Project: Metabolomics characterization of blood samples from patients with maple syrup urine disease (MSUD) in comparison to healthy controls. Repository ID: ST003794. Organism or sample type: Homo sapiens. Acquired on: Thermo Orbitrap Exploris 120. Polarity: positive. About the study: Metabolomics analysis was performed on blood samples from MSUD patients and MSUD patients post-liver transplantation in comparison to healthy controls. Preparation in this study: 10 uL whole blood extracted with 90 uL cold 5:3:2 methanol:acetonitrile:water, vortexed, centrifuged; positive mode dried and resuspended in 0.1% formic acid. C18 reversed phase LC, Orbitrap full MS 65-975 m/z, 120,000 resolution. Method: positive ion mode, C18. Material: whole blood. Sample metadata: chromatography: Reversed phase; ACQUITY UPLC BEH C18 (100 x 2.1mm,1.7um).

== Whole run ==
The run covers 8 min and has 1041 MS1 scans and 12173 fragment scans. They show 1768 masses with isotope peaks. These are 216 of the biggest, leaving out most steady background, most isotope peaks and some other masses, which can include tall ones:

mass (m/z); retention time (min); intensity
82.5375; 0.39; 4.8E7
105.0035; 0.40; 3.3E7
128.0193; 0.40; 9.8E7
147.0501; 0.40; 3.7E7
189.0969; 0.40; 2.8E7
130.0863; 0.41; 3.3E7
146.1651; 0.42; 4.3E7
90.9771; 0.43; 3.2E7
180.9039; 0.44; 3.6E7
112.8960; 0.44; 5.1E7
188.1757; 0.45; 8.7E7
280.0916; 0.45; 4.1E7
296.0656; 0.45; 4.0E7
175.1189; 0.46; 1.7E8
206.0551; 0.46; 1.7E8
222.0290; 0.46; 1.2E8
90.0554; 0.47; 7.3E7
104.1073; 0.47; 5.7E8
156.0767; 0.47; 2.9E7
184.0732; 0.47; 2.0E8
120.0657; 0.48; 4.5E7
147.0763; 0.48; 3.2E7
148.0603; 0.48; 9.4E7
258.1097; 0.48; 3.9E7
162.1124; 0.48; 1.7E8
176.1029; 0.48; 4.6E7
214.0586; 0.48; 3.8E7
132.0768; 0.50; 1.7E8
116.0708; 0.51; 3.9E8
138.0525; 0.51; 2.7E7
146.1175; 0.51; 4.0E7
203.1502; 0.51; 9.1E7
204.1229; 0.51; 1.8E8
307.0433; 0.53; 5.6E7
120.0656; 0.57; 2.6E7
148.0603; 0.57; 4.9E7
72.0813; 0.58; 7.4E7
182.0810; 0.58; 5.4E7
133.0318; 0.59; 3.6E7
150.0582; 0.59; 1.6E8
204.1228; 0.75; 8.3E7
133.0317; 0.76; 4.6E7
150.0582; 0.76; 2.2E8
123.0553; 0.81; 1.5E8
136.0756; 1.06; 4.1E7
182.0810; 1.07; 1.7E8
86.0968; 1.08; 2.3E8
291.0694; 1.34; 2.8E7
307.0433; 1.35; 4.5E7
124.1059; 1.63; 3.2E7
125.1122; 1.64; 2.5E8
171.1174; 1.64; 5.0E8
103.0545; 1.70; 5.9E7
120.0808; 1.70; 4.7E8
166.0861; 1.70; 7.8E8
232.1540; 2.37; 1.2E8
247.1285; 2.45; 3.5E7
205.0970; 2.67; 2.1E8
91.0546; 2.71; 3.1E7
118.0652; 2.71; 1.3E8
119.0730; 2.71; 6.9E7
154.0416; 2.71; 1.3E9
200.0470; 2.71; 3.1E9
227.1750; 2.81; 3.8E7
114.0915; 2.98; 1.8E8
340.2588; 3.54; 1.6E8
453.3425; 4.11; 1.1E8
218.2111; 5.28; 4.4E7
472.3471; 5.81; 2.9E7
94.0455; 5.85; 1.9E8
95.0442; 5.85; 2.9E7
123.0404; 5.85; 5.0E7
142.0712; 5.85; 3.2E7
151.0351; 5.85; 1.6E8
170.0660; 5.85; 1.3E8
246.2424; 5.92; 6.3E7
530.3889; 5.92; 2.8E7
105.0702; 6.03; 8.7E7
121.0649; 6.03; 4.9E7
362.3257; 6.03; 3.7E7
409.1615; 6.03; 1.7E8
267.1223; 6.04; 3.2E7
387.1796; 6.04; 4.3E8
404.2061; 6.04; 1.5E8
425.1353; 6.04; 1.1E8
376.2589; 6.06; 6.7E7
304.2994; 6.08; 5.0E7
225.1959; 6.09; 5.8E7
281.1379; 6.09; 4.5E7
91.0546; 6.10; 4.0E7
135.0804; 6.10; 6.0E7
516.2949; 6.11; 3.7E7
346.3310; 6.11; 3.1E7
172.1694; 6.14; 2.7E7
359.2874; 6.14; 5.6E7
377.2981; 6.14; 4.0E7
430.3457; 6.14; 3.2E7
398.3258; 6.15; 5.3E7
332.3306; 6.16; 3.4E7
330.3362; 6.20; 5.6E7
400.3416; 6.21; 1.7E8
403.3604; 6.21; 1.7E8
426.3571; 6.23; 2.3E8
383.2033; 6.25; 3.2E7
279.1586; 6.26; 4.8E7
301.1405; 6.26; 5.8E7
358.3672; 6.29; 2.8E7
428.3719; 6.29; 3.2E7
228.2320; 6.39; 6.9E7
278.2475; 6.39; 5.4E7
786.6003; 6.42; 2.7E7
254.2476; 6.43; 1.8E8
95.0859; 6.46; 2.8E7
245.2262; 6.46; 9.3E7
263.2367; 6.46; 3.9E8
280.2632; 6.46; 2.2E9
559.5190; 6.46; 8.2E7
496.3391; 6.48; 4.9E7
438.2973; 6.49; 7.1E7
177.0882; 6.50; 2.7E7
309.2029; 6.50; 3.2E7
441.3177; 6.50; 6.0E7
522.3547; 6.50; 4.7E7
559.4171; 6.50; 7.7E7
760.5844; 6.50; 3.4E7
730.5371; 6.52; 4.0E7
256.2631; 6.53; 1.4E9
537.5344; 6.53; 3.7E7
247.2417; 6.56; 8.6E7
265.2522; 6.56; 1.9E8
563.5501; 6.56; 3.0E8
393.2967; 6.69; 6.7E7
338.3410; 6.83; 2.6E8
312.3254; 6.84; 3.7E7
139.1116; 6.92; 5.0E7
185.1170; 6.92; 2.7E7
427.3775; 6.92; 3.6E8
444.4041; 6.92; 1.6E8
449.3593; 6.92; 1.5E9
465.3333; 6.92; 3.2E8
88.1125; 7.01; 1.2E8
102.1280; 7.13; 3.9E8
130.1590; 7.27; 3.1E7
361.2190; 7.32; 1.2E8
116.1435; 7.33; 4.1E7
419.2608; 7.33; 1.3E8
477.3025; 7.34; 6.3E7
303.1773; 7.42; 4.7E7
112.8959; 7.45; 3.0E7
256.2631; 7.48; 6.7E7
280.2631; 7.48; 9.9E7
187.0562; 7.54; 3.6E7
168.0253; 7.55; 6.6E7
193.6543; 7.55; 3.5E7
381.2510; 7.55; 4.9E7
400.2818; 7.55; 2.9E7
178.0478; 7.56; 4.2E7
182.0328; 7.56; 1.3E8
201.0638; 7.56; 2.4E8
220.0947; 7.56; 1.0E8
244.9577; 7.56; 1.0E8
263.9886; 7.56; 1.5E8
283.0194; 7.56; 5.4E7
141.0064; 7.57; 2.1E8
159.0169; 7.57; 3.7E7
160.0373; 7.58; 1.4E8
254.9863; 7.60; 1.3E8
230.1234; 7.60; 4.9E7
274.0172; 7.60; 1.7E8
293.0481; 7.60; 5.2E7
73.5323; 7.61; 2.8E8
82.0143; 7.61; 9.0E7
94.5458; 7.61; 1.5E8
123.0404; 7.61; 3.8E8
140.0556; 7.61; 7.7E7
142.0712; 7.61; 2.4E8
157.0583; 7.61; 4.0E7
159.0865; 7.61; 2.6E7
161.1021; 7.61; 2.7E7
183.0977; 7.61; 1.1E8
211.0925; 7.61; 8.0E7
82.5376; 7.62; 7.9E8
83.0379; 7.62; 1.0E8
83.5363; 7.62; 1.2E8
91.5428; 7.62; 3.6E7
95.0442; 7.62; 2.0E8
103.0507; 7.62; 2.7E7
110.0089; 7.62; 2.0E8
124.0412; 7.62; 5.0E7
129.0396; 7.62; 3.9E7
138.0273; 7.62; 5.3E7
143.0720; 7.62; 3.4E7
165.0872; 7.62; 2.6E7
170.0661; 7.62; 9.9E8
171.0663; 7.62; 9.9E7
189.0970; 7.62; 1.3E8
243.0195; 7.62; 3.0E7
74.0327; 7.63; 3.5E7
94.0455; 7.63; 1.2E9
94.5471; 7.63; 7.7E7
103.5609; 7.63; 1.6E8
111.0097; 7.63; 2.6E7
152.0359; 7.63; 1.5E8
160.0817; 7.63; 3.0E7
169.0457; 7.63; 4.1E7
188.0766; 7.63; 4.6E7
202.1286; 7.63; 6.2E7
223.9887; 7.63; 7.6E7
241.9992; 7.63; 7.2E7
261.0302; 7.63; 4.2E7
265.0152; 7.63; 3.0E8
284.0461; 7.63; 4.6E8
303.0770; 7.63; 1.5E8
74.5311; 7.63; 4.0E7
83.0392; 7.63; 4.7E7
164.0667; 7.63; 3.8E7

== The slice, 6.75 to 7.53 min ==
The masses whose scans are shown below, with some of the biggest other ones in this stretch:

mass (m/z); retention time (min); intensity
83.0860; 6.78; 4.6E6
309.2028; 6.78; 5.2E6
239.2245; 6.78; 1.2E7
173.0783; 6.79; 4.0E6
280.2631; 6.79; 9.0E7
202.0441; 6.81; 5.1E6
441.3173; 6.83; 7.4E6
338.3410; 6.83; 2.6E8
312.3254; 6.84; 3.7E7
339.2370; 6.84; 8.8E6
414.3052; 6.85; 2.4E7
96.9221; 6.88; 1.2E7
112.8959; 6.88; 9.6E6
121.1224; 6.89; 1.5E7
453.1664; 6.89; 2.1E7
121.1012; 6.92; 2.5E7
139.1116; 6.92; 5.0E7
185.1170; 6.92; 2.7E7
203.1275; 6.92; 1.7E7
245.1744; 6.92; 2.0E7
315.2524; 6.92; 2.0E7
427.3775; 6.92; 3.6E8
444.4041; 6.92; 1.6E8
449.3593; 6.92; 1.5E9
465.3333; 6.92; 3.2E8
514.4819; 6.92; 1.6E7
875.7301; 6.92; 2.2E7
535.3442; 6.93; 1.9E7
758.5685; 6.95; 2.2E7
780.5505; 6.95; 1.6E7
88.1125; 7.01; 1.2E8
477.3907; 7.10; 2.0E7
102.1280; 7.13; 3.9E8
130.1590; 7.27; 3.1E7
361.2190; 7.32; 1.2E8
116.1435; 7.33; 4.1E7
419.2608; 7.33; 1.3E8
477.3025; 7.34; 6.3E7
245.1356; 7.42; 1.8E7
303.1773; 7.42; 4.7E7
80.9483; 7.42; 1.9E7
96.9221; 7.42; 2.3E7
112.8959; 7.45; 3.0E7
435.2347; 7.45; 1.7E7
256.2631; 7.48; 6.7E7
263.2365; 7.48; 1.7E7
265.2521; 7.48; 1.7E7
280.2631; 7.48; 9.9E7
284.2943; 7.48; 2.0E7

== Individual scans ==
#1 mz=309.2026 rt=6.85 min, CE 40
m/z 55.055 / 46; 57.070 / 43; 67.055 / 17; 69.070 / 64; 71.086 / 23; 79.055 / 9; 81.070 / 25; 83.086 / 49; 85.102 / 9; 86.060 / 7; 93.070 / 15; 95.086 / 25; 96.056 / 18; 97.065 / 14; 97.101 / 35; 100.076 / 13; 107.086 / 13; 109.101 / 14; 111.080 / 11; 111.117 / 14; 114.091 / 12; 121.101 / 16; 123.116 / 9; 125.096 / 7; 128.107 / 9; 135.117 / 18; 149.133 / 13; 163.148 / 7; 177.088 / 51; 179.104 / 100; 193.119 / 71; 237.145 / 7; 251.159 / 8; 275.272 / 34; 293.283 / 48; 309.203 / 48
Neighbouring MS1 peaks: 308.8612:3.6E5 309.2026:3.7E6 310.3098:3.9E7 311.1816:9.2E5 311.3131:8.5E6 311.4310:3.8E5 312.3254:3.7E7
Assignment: Fragments with one fitting formula: 128.107 C7H14NO+, 125.096 C8H13O+, 114.091 C6H12NO+, 111.117 C8H15+, 111.080 C7H11O+, 109.101 C8H13+, 107.086 C8H11+, 100.076 C5H10NO+, 97.101 C7H13+, 97.065 C6H9O+, 96.056 C4H6N3+, 95.086 C7H11+, 93.070 C7H9+, 86.060 C4H8NO+, 83.086 C6H11+, 81.070 C6H9+, 79.055 C6H7+, 71.086 C5H11+, 69.070 C5H9+, 67.055 C5H7+, 57.070 C4H9+, 55.055 C4H7+.

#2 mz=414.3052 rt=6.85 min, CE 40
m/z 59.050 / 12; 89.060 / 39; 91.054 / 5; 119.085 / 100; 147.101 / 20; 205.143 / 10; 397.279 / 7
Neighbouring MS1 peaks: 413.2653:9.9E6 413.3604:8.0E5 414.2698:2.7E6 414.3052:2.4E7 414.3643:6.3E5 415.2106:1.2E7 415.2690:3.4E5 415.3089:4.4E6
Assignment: Ion C19H44NO8+, likely [M+NH4]+ of C19H40O8; structure open.
Assigned peaks:
- 59.050 = C3H7O+
- 89.060 = C4H9O2+
- 91.054 = C7H7+
- 119.085 = C9H11+
- 147.101 = C7H15O3+
- 205.143 = C10H21O4+
- 397.279 = C19H41O8+ loss of NH3

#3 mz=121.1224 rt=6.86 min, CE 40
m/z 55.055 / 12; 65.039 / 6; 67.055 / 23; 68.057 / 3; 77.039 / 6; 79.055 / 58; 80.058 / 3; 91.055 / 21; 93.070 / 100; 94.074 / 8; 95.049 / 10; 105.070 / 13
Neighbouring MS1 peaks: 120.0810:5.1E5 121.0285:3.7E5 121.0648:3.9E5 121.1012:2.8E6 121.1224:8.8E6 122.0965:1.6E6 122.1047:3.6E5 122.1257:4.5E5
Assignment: Unassigned.

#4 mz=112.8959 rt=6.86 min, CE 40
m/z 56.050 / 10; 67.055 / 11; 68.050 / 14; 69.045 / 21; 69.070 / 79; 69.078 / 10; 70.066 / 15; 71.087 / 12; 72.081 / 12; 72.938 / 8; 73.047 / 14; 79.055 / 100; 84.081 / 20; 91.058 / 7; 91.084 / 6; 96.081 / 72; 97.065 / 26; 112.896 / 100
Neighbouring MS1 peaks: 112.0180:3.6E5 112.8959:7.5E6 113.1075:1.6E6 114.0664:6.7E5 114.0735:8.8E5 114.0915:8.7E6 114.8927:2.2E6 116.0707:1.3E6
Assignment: No confident match or formula.

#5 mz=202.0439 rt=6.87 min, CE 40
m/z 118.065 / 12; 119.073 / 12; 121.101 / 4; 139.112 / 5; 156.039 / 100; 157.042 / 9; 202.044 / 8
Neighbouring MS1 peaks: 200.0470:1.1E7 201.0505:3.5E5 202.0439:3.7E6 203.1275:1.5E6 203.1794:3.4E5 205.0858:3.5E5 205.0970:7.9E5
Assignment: Ion formula C9H11ClNO2+; adduct and structure open. The selected precursor is its M+2 isotope peak.

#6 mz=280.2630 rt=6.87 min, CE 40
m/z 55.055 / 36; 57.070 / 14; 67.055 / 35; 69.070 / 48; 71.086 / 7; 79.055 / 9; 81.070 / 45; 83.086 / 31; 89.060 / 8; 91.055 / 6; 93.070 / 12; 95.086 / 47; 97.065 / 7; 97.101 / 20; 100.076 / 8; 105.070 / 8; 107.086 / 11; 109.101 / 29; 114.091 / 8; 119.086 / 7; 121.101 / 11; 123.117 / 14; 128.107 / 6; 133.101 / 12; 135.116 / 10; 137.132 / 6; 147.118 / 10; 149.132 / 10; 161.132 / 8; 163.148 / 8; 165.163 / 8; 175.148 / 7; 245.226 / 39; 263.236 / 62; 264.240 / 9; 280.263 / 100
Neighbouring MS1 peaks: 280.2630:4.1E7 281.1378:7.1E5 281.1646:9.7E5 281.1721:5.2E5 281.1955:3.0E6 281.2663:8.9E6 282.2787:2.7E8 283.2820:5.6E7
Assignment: Ion formula C18H34NO+; adduct and structure open. Class: Fatty Acyls.
Assigned peaks:
- 55.055 = C4H7+
- 57.070 = C4H9+
- 67.055 = C5H7+
- 69.070 = C5H9+
- 71.086 = C5H11+
- 79.055 = C6H7+
- 81.070 = C6H9+ loss of C12H25NO
- 83.086 = C6H11+ loss of C12H23NO
- 91.055 = C7H7+
- 93.070 = C7H9+ loss of C11H25NO
- 95.086 = C7H11+ loss of C11H23NO
- 97.065 = C6H9O+ loss of C12H25N
- 97.101 = C7H13+ loss of C11H21NO
- 100.076 = C5H10NO+ loss of C13H24
- 105.070 = C8H9+
- 107.086 = C8H11+ loss of C10H23NO
- 109.101 = C8H13+ loss of C10H21NO
- 114.091 = C6H12NO+ loss of C12H22
- 119.086 = C9H11+
- 121.101 = C9H13+ loss of C9H21NO
- 123.117 = C9H15+ loss of C9H19NO
- 128.107 = C7H14NO+ loss of C11H20
- 133.101 = C10H13+
- 135.116 = C10H15+ loss of C8H19NO
- 137.132 = C10H17+ loss of C8H17NO
- 149.132 = C11H17+ loss of C7H17NO
- 163.148 = C12H19+ loss of C6H15NO
- 165.163 = C12H21+ loss of C6H13NO
- 245.226 = C18H29+ loss of H2O + NH3
- 280.263 = C18H34NO+ precursor

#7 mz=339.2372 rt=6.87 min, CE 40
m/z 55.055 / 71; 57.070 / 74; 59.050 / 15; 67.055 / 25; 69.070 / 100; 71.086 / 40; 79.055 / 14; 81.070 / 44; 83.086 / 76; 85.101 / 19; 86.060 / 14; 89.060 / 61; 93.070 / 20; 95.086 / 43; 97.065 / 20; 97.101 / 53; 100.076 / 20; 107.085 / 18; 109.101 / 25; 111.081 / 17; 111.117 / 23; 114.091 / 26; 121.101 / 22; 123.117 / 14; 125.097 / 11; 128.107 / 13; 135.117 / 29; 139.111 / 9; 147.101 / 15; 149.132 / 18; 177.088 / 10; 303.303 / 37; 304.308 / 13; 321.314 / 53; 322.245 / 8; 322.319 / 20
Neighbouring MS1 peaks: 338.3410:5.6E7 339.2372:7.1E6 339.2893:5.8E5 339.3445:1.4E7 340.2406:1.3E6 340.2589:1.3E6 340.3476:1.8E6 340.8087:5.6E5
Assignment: Ion C16H35O7+, likely [M+H]+ of C16H34O7; structure open. Class: Organooxygen compounds. This scan alone may not settle the call. The spectrum may be mixed.
Assigned peaks:
- 55.055 = C4H7+
- 57.070 = C4H9+
- 59.050 = C3H7O+
- 67.055 = C5H7+
- 69.070 = C5H9+
- 71.086 = C5H11+
- 79.055 = C6H7+
- 81.070 = C6H9+
- 83.086 = C6H11+
- 85.101 = C6H13+
- 89.060 = C4H9O2+
- 93.070 = C7H9+
- 95.086 = C7H11+
- 97.065 = C6H9O+
- 97.101 = C7H13+
- 107.085 = C8H11+
- 109.101 = C8H13+
- 111.081 = C7H11O+
- 111.117 = C8H15+
- 121.101 = C9H13+
- 123.117 = C9H15+
- 125.097 = C8H13O+
- 135.117 = C10H15+
- 139.111 = C9H15O+
- 147.101 = C7H15O3+ loss of C9H20O4
- 149.132 = C11H17+
Ranked candidates for C16H34O7 [M+H]+:
- CC(O)COC(C)COC(C)COC(C)COCCOCCO, p=0.08
- CC(CO)OCC(C)OCC(C)OCC(C)OCCOCCO (in silico), p=0.03
- other, p=0.89

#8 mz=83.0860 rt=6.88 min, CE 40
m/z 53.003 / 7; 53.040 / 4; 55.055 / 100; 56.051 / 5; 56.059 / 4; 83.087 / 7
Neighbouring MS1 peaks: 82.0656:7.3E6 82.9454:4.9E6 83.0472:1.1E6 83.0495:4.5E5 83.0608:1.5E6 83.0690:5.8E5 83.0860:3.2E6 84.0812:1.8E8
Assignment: Precursor loses C2H4 to 55.055. Fragments with one fitting formula: 55.055 C4H7+. The spectrum may be mixed.

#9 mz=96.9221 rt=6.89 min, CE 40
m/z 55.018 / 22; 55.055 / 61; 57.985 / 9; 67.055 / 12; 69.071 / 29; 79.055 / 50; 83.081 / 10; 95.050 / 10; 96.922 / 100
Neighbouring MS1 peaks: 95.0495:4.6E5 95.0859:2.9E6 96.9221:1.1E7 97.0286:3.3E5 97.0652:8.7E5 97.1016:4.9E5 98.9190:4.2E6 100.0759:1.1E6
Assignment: Unassigned.

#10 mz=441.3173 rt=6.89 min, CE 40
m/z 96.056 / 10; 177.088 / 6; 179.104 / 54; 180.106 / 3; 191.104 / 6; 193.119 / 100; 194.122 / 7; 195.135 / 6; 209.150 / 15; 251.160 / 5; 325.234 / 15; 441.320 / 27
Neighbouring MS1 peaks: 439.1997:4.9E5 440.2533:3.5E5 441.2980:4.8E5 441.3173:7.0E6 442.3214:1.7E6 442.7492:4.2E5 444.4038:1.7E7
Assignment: Fragments with one fitting formula: 96.056 C4H6N3+. Tentative formulas, best first: C21H41N6O4+, score 0.18.

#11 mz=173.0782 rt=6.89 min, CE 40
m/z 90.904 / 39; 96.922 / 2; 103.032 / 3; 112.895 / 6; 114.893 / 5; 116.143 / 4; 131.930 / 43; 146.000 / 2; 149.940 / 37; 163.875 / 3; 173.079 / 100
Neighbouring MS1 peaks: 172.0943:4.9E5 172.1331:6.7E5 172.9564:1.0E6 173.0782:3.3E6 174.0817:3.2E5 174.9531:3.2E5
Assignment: Reads as inorganic or metal-containing ion.

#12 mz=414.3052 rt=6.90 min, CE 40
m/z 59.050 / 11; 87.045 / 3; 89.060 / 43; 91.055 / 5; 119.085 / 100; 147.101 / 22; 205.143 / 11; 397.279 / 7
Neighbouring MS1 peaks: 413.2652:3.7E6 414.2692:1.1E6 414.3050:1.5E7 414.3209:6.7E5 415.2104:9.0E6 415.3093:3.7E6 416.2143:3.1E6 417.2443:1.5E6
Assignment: Ion C19H44NO8+, likely [M+NH4]+ of C19H40O8; structure open.
Assigned peaks:
- 59.050 = C3H7O+
- 89.060 = C4H9O2+
- 91.055 = C7H7+
- 119.085 = C9H11+
- 147.101 = C7H15O3+
- 205.143 = C10H21O4+
- 397.279 = C19H41O8+ loss of NH3

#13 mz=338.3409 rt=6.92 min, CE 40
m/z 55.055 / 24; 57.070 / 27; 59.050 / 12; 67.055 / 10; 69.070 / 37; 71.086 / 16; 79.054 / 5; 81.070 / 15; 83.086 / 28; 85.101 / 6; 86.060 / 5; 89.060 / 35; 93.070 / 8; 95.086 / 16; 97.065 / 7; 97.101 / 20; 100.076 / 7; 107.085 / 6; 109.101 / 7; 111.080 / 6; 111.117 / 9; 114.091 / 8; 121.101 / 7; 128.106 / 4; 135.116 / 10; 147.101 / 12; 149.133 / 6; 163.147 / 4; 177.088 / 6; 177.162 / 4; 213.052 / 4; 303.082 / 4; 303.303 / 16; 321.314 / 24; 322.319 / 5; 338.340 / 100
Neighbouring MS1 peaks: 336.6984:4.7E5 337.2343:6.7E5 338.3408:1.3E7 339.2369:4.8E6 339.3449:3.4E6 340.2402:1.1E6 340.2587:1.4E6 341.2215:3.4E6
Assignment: A weak lead: FA 22:1 amide, C22H43NO, [M+H]+.
Assigned peaks:
- 55.055 = C4H7+
- 57.070 = C4H9+
- 59.050 = C3H7O+
- 67.055 = C5H7+
- 69.070 = C5H9+
- 71.086 = C5H11+
- 79.054 = C6H7+
- 81.070 = C6H9+
- 83.086 = C6H11+
- 85.101 = C6H13+
- 86.060 = C4H8NO+
- 93.070 = C7H9+
- 95.086 = C7H11+
- 97.065 = C6H9O+
- 97.101 = C7H13+
- 100.076 = C5H10NO+
- 107.085 = C8H11+
- 109.101 = C8H13+
- 111.080 = C7H11O+
- 111.117 = C8H15+
- 114.091 = C6H12NO+
- 121.101 = C9H13+
- 128.106 = C7H14NO+
- 135.116 = C10H15+
- 149.133 = C11H17+
- 163.147 = C12H19+
- 338.340 = C22H44NO+ precursor

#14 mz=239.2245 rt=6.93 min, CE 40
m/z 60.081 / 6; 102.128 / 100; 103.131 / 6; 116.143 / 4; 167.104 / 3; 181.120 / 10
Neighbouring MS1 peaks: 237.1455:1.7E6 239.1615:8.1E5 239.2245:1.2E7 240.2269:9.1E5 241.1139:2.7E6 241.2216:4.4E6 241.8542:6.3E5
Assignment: Fragments with one fitting formula: 102.128 C6H16N+, 60.081 C3H10N+.

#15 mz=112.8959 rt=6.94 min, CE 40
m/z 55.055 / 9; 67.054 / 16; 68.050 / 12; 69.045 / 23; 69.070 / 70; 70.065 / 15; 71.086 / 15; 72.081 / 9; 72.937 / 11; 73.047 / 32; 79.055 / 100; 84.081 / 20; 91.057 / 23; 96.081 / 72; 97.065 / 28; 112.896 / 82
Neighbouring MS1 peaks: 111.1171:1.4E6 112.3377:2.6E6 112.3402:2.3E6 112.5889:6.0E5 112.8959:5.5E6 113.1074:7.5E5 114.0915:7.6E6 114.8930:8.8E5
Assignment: Unknown. The spectrum may be mixed.

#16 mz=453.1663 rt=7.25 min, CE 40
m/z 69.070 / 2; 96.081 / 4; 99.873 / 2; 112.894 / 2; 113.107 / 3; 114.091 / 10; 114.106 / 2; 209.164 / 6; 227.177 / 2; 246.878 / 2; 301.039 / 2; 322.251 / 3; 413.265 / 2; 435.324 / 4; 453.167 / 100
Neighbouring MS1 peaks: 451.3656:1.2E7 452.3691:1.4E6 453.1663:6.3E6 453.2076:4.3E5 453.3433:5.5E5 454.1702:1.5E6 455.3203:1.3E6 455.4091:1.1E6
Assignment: Tentative composition C24H30KO6+. This ion alone may not settle the call.

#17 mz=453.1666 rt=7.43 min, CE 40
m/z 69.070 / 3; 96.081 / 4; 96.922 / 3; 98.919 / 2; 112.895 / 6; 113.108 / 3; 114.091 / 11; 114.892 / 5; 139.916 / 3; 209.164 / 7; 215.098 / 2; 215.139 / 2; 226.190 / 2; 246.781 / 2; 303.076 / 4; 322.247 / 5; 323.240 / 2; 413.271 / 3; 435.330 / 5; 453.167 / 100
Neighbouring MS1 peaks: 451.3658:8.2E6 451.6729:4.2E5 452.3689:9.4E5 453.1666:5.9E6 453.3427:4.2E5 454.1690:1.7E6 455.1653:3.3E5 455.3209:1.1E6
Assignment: Tentative composition C24H30KO6+. This ion alone may not settle the call.

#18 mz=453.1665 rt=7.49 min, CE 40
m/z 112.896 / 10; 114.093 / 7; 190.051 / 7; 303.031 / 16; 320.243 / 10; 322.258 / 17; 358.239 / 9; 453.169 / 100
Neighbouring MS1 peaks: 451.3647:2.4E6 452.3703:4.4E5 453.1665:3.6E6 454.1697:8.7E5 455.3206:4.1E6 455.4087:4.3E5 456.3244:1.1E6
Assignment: Tentative composition C24H30KO6+. This ion alone may not settle the call.

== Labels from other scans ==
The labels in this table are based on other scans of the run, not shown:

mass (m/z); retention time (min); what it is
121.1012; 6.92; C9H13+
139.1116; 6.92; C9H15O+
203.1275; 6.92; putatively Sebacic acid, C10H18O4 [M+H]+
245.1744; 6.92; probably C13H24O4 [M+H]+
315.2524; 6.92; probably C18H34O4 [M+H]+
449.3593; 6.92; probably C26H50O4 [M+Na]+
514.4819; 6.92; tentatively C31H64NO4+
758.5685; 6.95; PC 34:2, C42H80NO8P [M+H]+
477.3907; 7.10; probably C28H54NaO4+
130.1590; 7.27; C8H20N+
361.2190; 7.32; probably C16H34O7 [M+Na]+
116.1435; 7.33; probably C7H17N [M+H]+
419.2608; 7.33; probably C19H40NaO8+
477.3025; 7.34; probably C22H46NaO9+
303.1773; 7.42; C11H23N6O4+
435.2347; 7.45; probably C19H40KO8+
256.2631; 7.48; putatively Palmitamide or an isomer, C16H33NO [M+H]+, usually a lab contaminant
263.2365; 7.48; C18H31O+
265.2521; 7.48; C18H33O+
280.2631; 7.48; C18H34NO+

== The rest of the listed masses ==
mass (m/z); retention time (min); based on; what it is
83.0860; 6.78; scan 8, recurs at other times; unknown (perhaps background, or a peak's tail)
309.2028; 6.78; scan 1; unknown
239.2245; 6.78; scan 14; unknown
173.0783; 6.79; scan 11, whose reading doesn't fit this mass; unknown
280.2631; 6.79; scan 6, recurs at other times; C18H34NO+ (perhaps background, or a peak's tail)
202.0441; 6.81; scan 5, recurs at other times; perhaps an isotope peak of C9H11ClNO2+ (perhaps background, or a peak's tail)
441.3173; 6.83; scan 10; unknown
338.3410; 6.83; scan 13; tentatively FA 22:1 amide, C22H43NO [M+H]+, usually a lab contaminant
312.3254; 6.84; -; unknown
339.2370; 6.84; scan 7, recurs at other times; probably C16H34O7 [M+H]+ (the spectrum may be mixed) (perhaps background, or a peak's tail)
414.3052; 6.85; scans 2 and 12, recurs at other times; probably C19H40O8 [M+NH4]+ (perhaps background, or a peak's tail)
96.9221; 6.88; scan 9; unknown
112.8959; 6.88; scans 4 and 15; unknown
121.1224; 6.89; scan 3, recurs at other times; unknown (perhaps background, or a peak's tail)
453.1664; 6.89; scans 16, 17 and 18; tentatively C24H30KO6+
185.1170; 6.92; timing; probably [M+H-H2O]+ of the molecule that gives 203.1275 (putatively Sebacic acid)
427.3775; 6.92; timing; probably [M+H]+ of the molecule that gives 449.3593 (C26H50O4)
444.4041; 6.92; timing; probably [M+NH4]+ of the molecule that gives 449.3593 (C26H50O4)
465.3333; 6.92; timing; probably [M+K]+ of the molecule that gives 449.3593 (C26H50O4)
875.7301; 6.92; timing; probably [2M+Na]+ of the molecule that gives 449.3593 (C26H50O4)
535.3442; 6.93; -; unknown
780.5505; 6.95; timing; probably [M+Na]+ of the molecule that gives 758.5685 (PC 34:2)
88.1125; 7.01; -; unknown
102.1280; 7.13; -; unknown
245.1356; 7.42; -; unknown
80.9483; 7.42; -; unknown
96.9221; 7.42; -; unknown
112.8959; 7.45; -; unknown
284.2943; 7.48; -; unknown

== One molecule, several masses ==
- At 6.92 min, 2 masses probably come from one molecule, putatively Sebacic acid (C10H18O4): 203.1275 [M+H]+ and 185.1170 [M+H-H2O]+.
- At 6.92 min, 5 masses probably come from one molecule, C26H50O4: 449.3593 [M+Na]+, 427.3775 [M+H]+, 444.4041 [M+NH4]+, 465.3333 [M+K]+ and 875.7301 [2M+Na]+.
- At 6.95 min, 2 masses probably come from one molecule, PC 34:2 (C42H80NO8P): 758.5685 [M+H]+ and 780.5505 [M+Na]+.